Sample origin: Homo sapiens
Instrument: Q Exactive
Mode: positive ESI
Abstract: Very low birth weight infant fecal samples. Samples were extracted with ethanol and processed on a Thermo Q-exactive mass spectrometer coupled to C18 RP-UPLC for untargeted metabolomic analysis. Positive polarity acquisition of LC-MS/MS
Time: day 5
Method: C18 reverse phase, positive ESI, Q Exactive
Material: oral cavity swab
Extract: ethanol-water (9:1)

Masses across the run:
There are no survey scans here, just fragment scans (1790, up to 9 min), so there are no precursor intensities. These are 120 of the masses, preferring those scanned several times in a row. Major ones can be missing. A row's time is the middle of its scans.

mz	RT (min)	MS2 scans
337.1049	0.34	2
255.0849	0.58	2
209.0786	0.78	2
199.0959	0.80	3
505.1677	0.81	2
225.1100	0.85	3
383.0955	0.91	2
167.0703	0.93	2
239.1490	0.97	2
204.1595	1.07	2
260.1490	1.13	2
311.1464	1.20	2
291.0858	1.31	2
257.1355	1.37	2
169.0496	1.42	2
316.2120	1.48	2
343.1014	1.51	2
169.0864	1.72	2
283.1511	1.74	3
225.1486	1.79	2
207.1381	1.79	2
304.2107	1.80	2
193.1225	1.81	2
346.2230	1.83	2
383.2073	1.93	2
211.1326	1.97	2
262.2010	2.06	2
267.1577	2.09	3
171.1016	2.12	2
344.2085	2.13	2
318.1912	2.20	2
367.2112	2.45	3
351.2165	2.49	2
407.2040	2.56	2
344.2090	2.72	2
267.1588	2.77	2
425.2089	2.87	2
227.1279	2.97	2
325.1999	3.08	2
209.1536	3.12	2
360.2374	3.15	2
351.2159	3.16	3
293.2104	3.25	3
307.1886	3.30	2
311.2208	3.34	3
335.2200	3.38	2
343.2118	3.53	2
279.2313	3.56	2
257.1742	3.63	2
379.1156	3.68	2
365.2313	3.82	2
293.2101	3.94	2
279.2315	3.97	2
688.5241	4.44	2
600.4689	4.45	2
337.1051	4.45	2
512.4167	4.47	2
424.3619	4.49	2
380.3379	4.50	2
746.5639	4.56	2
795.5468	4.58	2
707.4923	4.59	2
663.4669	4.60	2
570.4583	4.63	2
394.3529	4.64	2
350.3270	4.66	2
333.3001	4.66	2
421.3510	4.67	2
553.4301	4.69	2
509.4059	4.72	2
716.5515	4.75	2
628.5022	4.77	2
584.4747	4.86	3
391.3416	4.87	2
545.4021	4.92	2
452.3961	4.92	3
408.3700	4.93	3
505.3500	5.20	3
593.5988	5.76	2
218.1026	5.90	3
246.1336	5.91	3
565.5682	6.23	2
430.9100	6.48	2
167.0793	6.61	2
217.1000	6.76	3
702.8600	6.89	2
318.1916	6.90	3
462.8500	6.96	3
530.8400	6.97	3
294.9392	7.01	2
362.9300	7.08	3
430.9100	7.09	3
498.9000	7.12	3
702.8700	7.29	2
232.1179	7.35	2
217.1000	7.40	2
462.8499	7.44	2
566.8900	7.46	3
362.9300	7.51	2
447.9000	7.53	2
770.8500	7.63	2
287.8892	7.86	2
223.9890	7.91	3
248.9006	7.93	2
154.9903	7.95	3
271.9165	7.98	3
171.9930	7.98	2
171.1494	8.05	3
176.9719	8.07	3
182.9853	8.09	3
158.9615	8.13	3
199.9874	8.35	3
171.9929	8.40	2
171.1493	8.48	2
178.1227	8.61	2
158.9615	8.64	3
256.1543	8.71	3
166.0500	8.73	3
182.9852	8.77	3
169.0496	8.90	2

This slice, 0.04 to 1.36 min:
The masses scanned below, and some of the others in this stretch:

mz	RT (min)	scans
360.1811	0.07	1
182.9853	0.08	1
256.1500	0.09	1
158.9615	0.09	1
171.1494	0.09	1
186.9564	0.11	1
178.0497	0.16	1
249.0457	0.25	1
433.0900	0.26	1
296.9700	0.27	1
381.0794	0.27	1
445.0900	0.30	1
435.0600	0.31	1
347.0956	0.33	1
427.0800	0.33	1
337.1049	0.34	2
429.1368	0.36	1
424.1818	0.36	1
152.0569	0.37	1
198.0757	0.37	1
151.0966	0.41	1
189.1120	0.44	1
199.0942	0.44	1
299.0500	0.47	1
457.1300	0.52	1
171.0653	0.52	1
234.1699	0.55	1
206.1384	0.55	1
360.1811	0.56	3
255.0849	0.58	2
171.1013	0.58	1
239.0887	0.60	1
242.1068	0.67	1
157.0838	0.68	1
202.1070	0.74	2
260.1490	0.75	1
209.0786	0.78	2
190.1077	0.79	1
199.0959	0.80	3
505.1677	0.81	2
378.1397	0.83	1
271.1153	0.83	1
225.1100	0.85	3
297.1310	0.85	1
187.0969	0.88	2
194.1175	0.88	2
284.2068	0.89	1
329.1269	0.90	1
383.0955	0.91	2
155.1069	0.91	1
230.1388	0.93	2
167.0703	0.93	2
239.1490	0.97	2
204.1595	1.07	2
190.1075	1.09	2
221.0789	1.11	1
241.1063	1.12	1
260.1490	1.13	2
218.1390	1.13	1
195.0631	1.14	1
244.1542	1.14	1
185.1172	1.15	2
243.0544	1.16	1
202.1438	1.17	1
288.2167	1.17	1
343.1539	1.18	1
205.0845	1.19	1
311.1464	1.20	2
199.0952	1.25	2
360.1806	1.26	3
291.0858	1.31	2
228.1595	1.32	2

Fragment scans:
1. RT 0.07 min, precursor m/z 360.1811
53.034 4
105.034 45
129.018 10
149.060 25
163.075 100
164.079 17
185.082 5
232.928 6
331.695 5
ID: C20H26NO5+; most likely C20H22O5 as [M+NH4]+. No structure assigned. Likely class: Benzene and substituted derivatives.
Assigned peaks:
- 185.082 C9H13O4+
- 163.075 C10H11O2+
- 149.060 C9H9O2+
- 129.018 C5H5O4+
- 105.034 C7H5O+

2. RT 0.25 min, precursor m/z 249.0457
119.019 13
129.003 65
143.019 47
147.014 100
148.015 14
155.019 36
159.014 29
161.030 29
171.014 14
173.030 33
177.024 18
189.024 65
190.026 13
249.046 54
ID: Neutral losses: C2H4O2 to 189.024.

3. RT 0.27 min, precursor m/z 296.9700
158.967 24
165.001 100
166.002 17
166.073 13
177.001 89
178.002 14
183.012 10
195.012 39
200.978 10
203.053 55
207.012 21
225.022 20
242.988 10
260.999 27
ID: Likely calcium adduct ion: CaC5H9N2O8S+.

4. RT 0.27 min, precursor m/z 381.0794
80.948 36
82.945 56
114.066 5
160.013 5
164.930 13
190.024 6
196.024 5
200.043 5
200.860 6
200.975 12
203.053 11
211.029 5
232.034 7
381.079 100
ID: Tentative composition C12H22KO11+. This scan alone may not settle the call.

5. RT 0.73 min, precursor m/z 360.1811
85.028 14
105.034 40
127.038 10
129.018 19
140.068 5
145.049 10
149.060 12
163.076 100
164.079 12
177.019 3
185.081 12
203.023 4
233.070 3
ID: C20H26NO5+; most likely C20H22O5 as [M+NH4]+. No structure assigned. Likely class: Benzene and substituted derivatives.
Assigned peaks:
- 185.081 C9H13O4+
- 163.076 C10H11O2+
- 149.060 C9H9O2+
- 145.049 C6H9O4+
- 129.018 C5H5O4+
- 127.038 C6H7O3+
- 105.034 C7H5O+
- 85.028 C4H5O2+

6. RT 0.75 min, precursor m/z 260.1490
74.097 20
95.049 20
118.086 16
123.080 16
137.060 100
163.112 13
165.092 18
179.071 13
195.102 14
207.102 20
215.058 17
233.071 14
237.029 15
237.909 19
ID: C12H22NO5+; most likely C12H18O5 as [M+NH4]+. No structure assigned.
Assigned peaks:
- 207.102 C12H15O3+ (2 H2O + NH3 lost)
- 195.102 C11H15O3+
- 179.071 C10H11O3+
- 165.092 C10H13O2+
- 163.112 C11H15O+
- 137.060 C8H9O2+
- 95.049 C6H7O+
Structure candidates for C12H18O5 [M+NH4]+, most likely first:
- Dendrodolide C, CC1CC(O)CC(=O)CC=CC(O)CC(=O)O1, p=0.06
- 2-(2-hydroxyoxolan-2-yl)-1,10-dioxaspiro[4.5]dec-3-en-2-ol, OC1(C2(O)CCCO2)C=CC2(CCCCO2)O1, p=0.04
- not listed, p=0.90

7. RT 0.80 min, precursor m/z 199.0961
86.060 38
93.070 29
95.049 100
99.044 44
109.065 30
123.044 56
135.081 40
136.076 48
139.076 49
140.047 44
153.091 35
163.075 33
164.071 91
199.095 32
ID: C10H15O4+; most likely C10H14O4 as [M+H]+. No structure assigned.
Assigned peaks:
- 199.095 precursor
- 163.075 C10H11O2+ (2 H2O lost)
- 153.091 C9H13O2+ (CH2O2 lost)
- 140.047 C7H8O3+•
- 139.076 C8H11O2+ (C2H4O2 lost)
- 135.081 C9H11O+ (CH2O2 + H2O lost)
- 123.044 C7H7O2+ (C3H8O2 lost)
- 109.065 C7H9O+ (C3H6O3 lost)
- 99.044 C5H7O2+
- 95.049 C6H7O+
- 93.070 C7H9+

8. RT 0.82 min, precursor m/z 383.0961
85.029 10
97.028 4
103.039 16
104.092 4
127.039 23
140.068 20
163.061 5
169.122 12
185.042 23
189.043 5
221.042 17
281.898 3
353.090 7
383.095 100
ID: C15H20NaO10+; most likely C15H20O10 as [M+Na]+. No structure assigned.
Assigned peaks:
- 383.095 precursor
- 221.042 C9H10NaO5+
- 185.042 C6H10NaO5+
- 169.122 C10H17O2+
- 163.061 C6H11O5+
- 127.039 C6H7O3+
- 103.039 C4H7O3+
- 97.028 C5H5O2+
- 85.029 C4H5O2+
Structure candidates for C15H20O10 [M+Na]+, most likely first:
- Glucosyringic acid, COc1cc(C(=O)O)cc(OC)c1OC1OC(CO)C(O)C(O)C1O, p=0.06
- Benzoic acid + 1O, 2MeO, O-Hex, COc1cc(C(=O)OC2OC(CO)C(O)C(O)C2O)cc(OC)c1O, p=0.04
- not listed, p=0.90

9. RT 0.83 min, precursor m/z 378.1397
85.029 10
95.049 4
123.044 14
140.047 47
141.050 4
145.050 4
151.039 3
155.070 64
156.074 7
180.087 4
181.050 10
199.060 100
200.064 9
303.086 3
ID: Elutes with scan 8, and together they fit one molecule, C15H20O10, as [M+Na]+ there and [M+NH4]+ here. [M+NH4]+ of C15H20O10: Glucosyringic acid, COc1cc(C(=O)O)cc(OC)c1OC1OC(CO)C(O)C(O)C1O, or an isomer much like it. Likely class: Tannins.
Assigned peaks:
- 199.060 C9H11O5+
- 181.050 C9H9O4+
- 155.070 C8H11O3+
- 140.047 C7H8O3+•
- 123.044 C7H7O2+
- 85.029 C4H5O2+
Structure candidates for C15H20O10 [M+NH4]+, most likely first:
- Glucosyringic acid, COc1cc(C(=O)O)cc(OC)c1OC1OC(CO)C(O)C(O)C1O, p=0.40
- Benzoic acid + 1O, 2MeO, O-Hex, COc1cc(C(=O)OC2OC(CO)C(O)C(O)C2O)cc(OC)c1O, p=0.12
- not listed, p=0.48

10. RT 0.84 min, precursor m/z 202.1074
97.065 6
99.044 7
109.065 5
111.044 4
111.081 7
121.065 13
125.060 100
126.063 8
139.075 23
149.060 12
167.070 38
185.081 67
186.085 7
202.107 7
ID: The ion is C9H16NO4+.
Assigned peaks:
- 202.107 precursor
- 185.081 C9H13O4+ (NH3 lost)
- 167.070 C9H11O3+ (H2O + NH3 lost)
- 149.060 C9H9O2+ (2 H2O + NH3 lost)
- 139.075 C8H11O2+ (CH5NO2 lost)
- 125.060 C7H9O2+ (C2H7NO2 lost)
- 121.065 C8H9O+
- 111.081 C7H11O+ (C2H5NO3 lost)
- 111.044 C6H7O2+ (C3H9NO2 lost)
- 109.065 C7H9O+ (C2H7NO3 lost)
- 99.044 C5H7O2+
- 97.065 C6H9O+

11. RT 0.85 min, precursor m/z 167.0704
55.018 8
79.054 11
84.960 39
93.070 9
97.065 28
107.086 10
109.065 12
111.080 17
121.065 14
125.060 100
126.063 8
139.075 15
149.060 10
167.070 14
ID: The ion is C9H11O3+.
Assigned peaks:
- 167.070 precursor
- 149.060 C9H9O2+ (H2O lost)
- 139.075 C8H11O2+ (CO lost)
- 125.060 C7H9O2+ (C2H2O lost)
- 121.065 C8H9O+ (CH2O2 lost)
- 111.080 C7H11O+ (C2O2 lost)
- 109.065 C7H9O+ (C2H2O2 lost)
- 97.065 C6H9O+ (C3H2O2 lost)
- 93.070 C7H9+ (C2H2O3 lost)
- 79.054 C6H7+ (C3H4O3 lost)
- 55.018 C3H3O+

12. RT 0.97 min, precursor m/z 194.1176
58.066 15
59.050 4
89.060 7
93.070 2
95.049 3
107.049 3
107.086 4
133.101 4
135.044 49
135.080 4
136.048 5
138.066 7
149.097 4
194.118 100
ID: The ion is C11H16NO2+.
Assigned peaks:
- 194.118 precursor
- 149.097 C10H13O+ (CH3NO lost)
- 135.080 C9H11O+ (C2H5NO lost)
- 135.044 C8H7O2+ (C3H9N lost)
- 133.101 C10H13+ (CH3NO2 lost)
- 107.086 C8H11+ (C3H5NO2 lost)
- 107.049 C7H7O+ (C4H9NO lost)
- 95.049 C6H7O+ (C5H9NO lost)
- 93.070 C7H9+
- 59.050 C3H7O+

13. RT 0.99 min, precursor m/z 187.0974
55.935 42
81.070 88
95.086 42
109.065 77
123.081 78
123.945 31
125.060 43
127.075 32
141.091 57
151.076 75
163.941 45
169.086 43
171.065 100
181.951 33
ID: The ion is C9H15O4+. May be an in-source fragment.
Assigned peaks:
- 171.065 C8H11O4+ (CH4 lost)
- 169.086 C9H13O3+ (H2O lost)
- 151.076 C9H11O2+ (2 H2O lost)
- 141.091 C8H13O2+ (CH2O2 lost)
- 127.075 C7H11O2+ (C2H4O2 lost)
- 125.060 C7H9O2+ (C2H6O2 lost)
- 109.065 C7H9O+ (C2H6O3 lost)
- 95.086 C7H11+ (C2H4O4 lost)
- 81.070 C6H9+

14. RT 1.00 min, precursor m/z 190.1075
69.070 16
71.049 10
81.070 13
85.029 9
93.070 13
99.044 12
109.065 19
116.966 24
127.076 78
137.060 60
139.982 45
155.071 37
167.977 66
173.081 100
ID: C8H16NO4+; most likely C8H12O4 as [M+NH4]+. No structure assigned.
Assigned peaks:
- 173.081 C8H13O4+ (NH3 lost)
- 155.071 C8H11O3+ (H2O + NH3 lost)
- 137.060 C8H9O2+ (2 H2O + NH3 lost)
- 127.076 C7H11O2+ (CH5NO2 lost)
- 109.065 C7H9O+
- 99.044 C5H7O2+ (C3H9NO2 lost)
- 93.070 C7H9+
- 85.029 C4H5O2+
- 81.070 C6H9+
- 71.049 C4H7O+
- 69.070 C5H9+

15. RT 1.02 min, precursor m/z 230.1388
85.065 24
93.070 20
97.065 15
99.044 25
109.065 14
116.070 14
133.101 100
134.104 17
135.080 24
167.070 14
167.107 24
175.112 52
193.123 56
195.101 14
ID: C11H20NO4+; most likely C11H16O4 as [M+NH4]+. No structure assigned.
Assigned peaks:
- 195.101 C11H15O3+ (H2O + NH3 lost)
- 167.107 C10H15O2+ (CH5NO2 lost)
- 167.070 C9H11O3+
- 135.080 C9H11O+
- 133.101 C10H13+
- 109.065 C7H9O+
- 99.044 C5H7O2+
- 97.065 C6H9O+
- 93.070 C7H9+
- 85.065 C5H9O+

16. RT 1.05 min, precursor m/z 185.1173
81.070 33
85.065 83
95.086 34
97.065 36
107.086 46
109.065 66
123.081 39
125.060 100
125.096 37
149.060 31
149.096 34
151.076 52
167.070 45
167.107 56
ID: C10H17O3+; most likely C10H16O3 as [M+H]+. No structure assigned.
Assigned peaks:
- 167.107 C10H15O2+ (H2O lost)
- 151.076 C9H11O2+
- 149.096 C10H13O+ (2 H2O lost)
- 125.096 C8H13O+ (C2H4O2 lost)
- 125.060 C7H9O2+ (C3H8O lost)
- 109.065 C7H9O+ (C3H8O2 lost)
- 107.086 C8H11+ (C2H6O3 lost)
- 97.065 C6H9O+ (C4H8O2 lost)
- 95.086 C7H11+ (C3H6O3 lost)
- 85.065 C5H9O+
- 81.070 C6H9+

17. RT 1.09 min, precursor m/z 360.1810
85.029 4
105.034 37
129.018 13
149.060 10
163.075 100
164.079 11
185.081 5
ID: C20H26NO5+; most likely C20H22O5 as [M+NH4]+. No structure assigned. Likely class: Benzene and substituted derivatives.
Assigned peaks:
- 185.081 C9H13O4+
- 163.075 C10H11O2+
- 149.060 C9H9O2+
- 129.018 C5H5O4+
- 105.034 C7H5O+
- 85.029 C4H5O2+

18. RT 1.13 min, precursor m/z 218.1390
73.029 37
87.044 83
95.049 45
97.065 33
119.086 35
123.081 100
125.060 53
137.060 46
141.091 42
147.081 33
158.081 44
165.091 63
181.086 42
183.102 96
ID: The ion is C10H20NO4+.
Assigned peaks:
- 183.102 C10H15O3+ (H2O + NH3 lost)
- 165.091 C10H13O2+ (2 H2O + NH3 lost)
- 158.081 C7H12NO3+ (C3H8O lost)
- 147.081 C10H11O+
- 141.091 C8H13O2+ (C2H7NO2 lost)
- 137.060 C8H9O2+
- 125.060 C7H9O2+
- 119.086 C9H11+
- 97.065 C6H9O+
- 95.049 C6H7O+
- 87.044 C4H7O2+
- 73.029 C3H5O2+

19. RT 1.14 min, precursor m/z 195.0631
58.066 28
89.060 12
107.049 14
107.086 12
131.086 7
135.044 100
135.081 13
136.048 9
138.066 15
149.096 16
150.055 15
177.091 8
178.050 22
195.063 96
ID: Elutes with scan 14, and the two masses fit one molecule, C8H12O4, as [M+NH4]+ there and [M+Na]+ here. That would make the ion C8H12NaO4+.
Assigned peaks:
- 195.063 precursor
- 135.044 C8H7O2+
- 107.049 C7H7O+
- 89.060 C4H9O2+

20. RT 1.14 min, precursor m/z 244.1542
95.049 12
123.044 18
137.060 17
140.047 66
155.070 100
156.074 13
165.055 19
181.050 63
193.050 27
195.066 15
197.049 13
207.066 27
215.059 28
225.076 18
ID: C12H22NO4+; most likely C12H18O4 as [M+NH4]+. No structure assigned. Some main peaks are unassigned, so the spectrum may be mixed.

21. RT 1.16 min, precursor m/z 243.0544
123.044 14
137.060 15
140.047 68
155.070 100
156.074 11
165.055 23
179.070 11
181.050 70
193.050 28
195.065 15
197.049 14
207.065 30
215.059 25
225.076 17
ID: Neutral losses: CO to 215.059, CH2O2 to 197.049. Formula candidates: C10H12ClN2O3+ 0.13.

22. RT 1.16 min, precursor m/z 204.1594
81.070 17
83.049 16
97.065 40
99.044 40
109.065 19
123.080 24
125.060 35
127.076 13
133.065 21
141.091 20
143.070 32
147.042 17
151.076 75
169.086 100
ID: Tentative composition C10H22NO3+. Some main peaks are unassigned, so the spectrum may be mixed.

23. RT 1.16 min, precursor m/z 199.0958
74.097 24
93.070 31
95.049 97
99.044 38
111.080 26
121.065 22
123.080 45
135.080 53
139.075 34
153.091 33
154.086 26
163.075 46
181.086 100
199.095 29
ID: The ion is C10H15O4+.
Assigned peaks:
- 199.095 precursor
- 181.086 C10H13O3+ (H2O lost)
- 163.075 C10H11O2+ (2 H2O lost)
- 153.091 C9H13O2+ (CH2O2 lost)
- 139.075 C8H11O2+ (C2H4O2 lost)
- 135.080 C9H11O+ (CH2O2 + H2O lost)
- 121.065 C8H9O+ (C2H6O3 lost)
- 111.080 C7H11O+ (C3H4O3 lost)
- 99.044 C5H7O2+
- 95.049 C6H7O+
- 93.070 C7H9+

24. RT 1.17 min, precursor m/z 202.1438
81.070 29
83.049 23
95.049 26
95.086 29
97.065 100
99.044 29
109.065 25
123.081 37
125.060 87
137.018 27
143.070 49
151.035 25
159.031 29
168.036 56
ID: Elutes with scan 16, and together they fit one molecule, C10H16O3, as [M+H]+ there and [M+NH4]+ here. The ion is then C10H20NO3+.
Assigned peaks:
- 143.070 C7H11O3+ (C3H9N lost)
- 125.060 C7H9O2+
- 109.065 C7H9O+
- 99.044 C5H7O2+
- 97.065 C6H9O+
- 95.086 C7H11+
- 95.049 C6H7O+
- 83.049 C5H7O+
- 81.070 C6H9+

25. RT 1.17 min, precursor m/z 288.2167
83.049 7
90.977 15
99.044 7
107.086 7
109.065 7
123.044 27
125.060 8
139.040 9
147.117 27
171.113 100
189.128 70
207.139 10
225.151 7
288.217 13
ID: Tentative composition C15H30NO4+.
Assigned peaks:
- 288.217 precursor
- 207.139 C13H19O2+
- 189.128 C13H17O+
- 147.117 C11H15+
- 139.040 C7H7O3+
- 125.060 C7H9O2+
- 123.044 C7H7O2+
- 109.065 C7H9O+
- 107.086 C8H11+
- 99.044 C5H7O2+
- 83.049 C5H7O+

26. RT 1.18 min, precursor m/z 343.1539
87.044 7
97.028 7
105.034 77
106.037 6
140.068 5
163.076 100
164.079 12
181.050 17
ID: Tentatively Di(propylene glycol) dibenzoate, CC(COCC(C)OC(=O)c1ccccc1)OC(=O)c1ccccc1 (C20H22O5, [M+H]+). Likely class: Benzene and substituted derivatives.
Assigned peaks:
- 181.050 C9H9O4+
- 163.076 C10H11O2+
- 105.034 C7H5O+
- 97.028 C5H5O2+
- 87.044 C4H7O2+
Structure candidates for C20H22O5 [M+H]+, most likely first:
- Di(propylene glycol) dibenzoate, CC(COCC(C)OC(=O)c1ccccc1)OC(=O)c1ccccc1, p=0.60
- 2-(2-benzoyloxypropoxy)propyl benzoate, CC(COC(=O)c1ccccc1)OCC(C)OC(=O)c1ccccc1, p=0.11
- 3-(3-benzoyloxypropoxy)propyl benzoate, O=C(OCCCOCCCOC(=O)c1ccccc1)c1ccccc1, p=0.10
- 2-(1-benzoyloxypropan-2-yloxy)propyl benzoate, CC(COC(=O)c1ccccc1)OC(C)COC(=O)c1ccccc1, p=0.09
- not listed, p=0.10

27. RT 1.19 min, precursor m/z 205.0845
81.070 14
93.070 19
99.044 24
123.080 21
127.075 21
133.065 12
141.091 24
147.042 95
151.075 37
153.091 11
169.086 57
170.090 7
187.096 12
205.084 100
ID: Tentative composition C10H14NaO3+. The call may need more than this one scan.
Assigned peaks:
- 205.084 precursor
- 169.086 C9H13O3+ (CHNa lost)
- 153.091 C9H13O2+ (CHNaO lost)
- 151.075 C9H11O2+ (CH3NaO lost)
- 147.042 C7H8NaO2+ (C3H6O lost)
- 141.091 C8H13O2+ (C2HNaO lost)
- 133.065 C9H9O+
- 127.075 C7H11O2+ (C3H3NaO lost)
- 99.044 C5H7O2+
- 93.070 C7H9+
- 81.070 C6H9+

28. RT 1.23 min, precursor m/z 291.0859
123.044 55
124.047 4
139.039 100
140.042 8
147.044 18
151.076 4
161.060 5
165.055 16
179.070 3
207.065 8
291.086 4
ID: [M+H]+, C15H14O6, Oc1cc(O)c2c(c1)OC(c1ccc(O)c(O)c1)C(O)C2, epicatechin [level 2] The isomer 3`,4,4`,5,7-Pentahydroxyflavan (Oc1cc(O)c2c(c1)OC(c1ccc(O)c(O)c1)CC2O) fits about as well. Compound class: Flavonoids.
Assigned peaks:
- 291.086 precursor
- 207.065 C11H11O4+ (C4H4O2 lost)
- 179.070 C10H11O3+
- 165.055 C9H9O3+
- 161.060 C10H9O2+
- 147.044 C9H7O2+
- 139.039 C7H7O3+
- 123.044 C7H7O2+

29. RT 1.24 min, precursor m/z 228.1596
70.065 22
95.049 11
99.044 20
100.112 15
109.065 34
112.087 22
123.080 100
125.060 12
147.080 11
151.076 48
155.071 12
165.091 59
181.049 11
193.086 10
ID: The ion is C12H22NO3+.
Assigned peaks:
- 165.091 C10H13O2+
- 155.071 C8H11O3+ (C4H11N lost)
- 151.076 C9H11O2+
- 147.080 C10H11O+
- 125.060 C7H9O2+
- 109.065 C7H9O+
- 99.044 C5H7O2+
- 95.049 C6H7O+

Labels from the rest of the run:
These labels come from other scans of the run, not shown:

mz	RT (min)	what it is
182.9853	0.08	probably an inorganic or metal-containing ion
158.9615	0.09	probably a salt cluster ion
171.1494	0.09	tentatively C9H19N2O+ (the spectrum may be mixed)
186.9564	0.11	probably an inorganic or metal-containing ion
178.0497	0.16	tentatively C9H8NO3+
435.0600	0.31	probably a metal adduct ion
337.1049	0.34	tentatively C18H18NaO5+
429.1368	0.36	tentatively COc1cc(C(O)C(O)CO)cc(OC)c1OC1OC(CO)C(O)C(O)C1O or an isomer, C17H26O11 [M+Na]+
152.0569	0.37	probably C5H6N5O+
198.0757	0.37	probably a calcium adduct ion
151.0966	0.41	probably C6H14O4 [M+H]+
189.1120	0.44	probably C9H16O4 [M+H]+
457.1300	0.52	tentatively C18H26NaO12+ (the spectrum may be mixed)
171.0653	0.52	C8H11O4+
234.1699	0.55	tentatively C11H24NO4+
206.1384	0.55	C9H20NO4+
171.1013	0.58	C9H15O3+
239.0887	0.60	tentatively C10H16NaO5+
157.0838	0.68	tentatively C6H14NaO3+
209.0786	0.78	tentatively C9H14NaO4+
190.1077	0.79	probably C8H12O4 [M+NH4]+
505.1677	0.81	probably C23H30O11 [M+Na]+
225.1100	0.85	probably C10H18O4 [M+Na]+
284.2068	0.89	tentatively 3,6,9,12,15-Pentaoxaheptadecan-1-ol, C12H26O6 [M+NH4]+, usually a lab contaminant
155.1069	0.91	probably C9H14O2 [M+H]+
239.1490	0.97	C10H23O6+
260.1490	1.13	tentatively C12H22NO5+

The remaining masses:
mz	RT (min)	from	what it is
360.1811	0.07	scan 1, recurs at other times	probably C20H22O5 [M+NH4]+ (perhaps background, or a peak's tail)
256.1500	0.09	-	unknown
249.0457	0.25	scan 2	unknown
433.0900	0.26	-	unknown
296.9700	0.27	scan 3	probably a calcium adduct ion
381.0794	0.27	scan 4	tentatively C12H22KO11+
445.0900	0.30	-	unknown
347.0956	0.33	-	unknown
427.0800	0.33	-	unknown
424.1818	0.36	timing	probably [M+NH4]+ of the molecule that gives 429.1368 (C17H26O11)
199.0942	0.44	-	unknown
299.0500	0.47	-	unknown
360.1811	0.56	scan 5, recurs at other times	probably C20H22O5 [M+NH4]+ (perhaps background, or a peak's tail)
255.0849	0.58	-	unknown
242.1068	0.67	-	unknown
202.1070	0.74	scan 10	C9H16NO4+
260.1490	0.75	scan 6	probably C12H18O5 [M+NH4]+
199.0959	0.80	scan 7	probably C10H14O4 [M+H]+
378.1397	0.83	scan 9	Glucosyringic acid or an isomer, C15H20O10 [M+NH4]+
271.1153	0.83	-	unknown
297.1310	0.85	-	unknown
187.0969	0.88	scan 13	C9H15O4+
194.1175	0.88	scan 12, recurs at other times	C11H16NO2+ (perhaps background, or a peak's tail)
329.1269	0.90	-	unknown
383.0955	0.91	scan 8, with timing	probably [M+Na]+ of the molecule that gives 378.1397 (Glucosyringic acid or an isomer)
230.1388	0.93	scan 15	probably C11H16O4 [M+NH4]+
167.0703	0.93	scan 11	C9H11O3+
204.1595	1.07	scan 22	tentatively C10H22NO3+ (the spectrum may be mixed)
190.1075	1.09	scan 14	probably C8H12O4 [M+NH4]+
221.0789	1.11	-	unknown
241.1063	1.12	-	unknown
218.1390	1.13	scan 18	C10H20NO4+
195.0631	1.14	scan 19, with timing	probably [M+Na]+ of the molecule that gives 190.1075 (C8H12O4)
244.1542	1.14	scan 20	probably C12H18O4 [M+NH4]+ (the spectrum may be mixed)
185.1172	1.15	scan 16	probably C10H16O3 [M+H]+
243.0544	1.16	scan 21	unknown
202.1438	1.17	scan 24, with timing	probably [M+NH4]+ of the molecule that gives 185.1172 (C10H16O3)
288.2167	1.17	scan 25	tentatively C15H30NO4+
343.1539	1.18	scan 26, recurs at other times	tentatively Di(propylene glycol) dibenzoate, C20H22O5 [M+H]+, usually a lab contaminant (perhaps background, or a peak's tail)
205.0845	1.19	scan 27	tentatively C10H14NaO3+
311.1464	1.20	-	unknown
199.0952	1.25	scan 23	C10H15O4+
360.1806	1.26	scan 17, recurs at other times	probably C20H22O5 [M+NH4]+ (perhaps background, or a peak's tail)
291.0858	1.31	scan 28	putatively epicatechin or an isomer, C15H14O6 [M+H]+
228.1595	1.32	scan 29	C12H22NO3+

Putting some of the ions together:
- At 0.36 min, 2 masses probably come from one molecule, tentatively COc1cc(C(O)C(O)CO)cc(OC)c1OC1OC(CO)C(O)C(O)C1O or an isomer (C17H26O11): 429.1368 [M+Na]+ and 424.1818 [M+NH4]+.
- At 0.83 min, 2 masses probably come from one molecule, Glucosyringic acid or an isomer (C15H20O10): 378.1397 [M+NH4]+ and 383.0955 [M+Na]+.
- At 1.09 min, 2 masses probably come from one molecule, C8H12O4: 190.1075 [M+NH4]+ and 195.0631 [M+Na]+.
- At 1.15 min, 2 masses probably come from one molecule, C10H16O3: 185.1172 [M+H]+ and 202.1438 [M+NH4]+.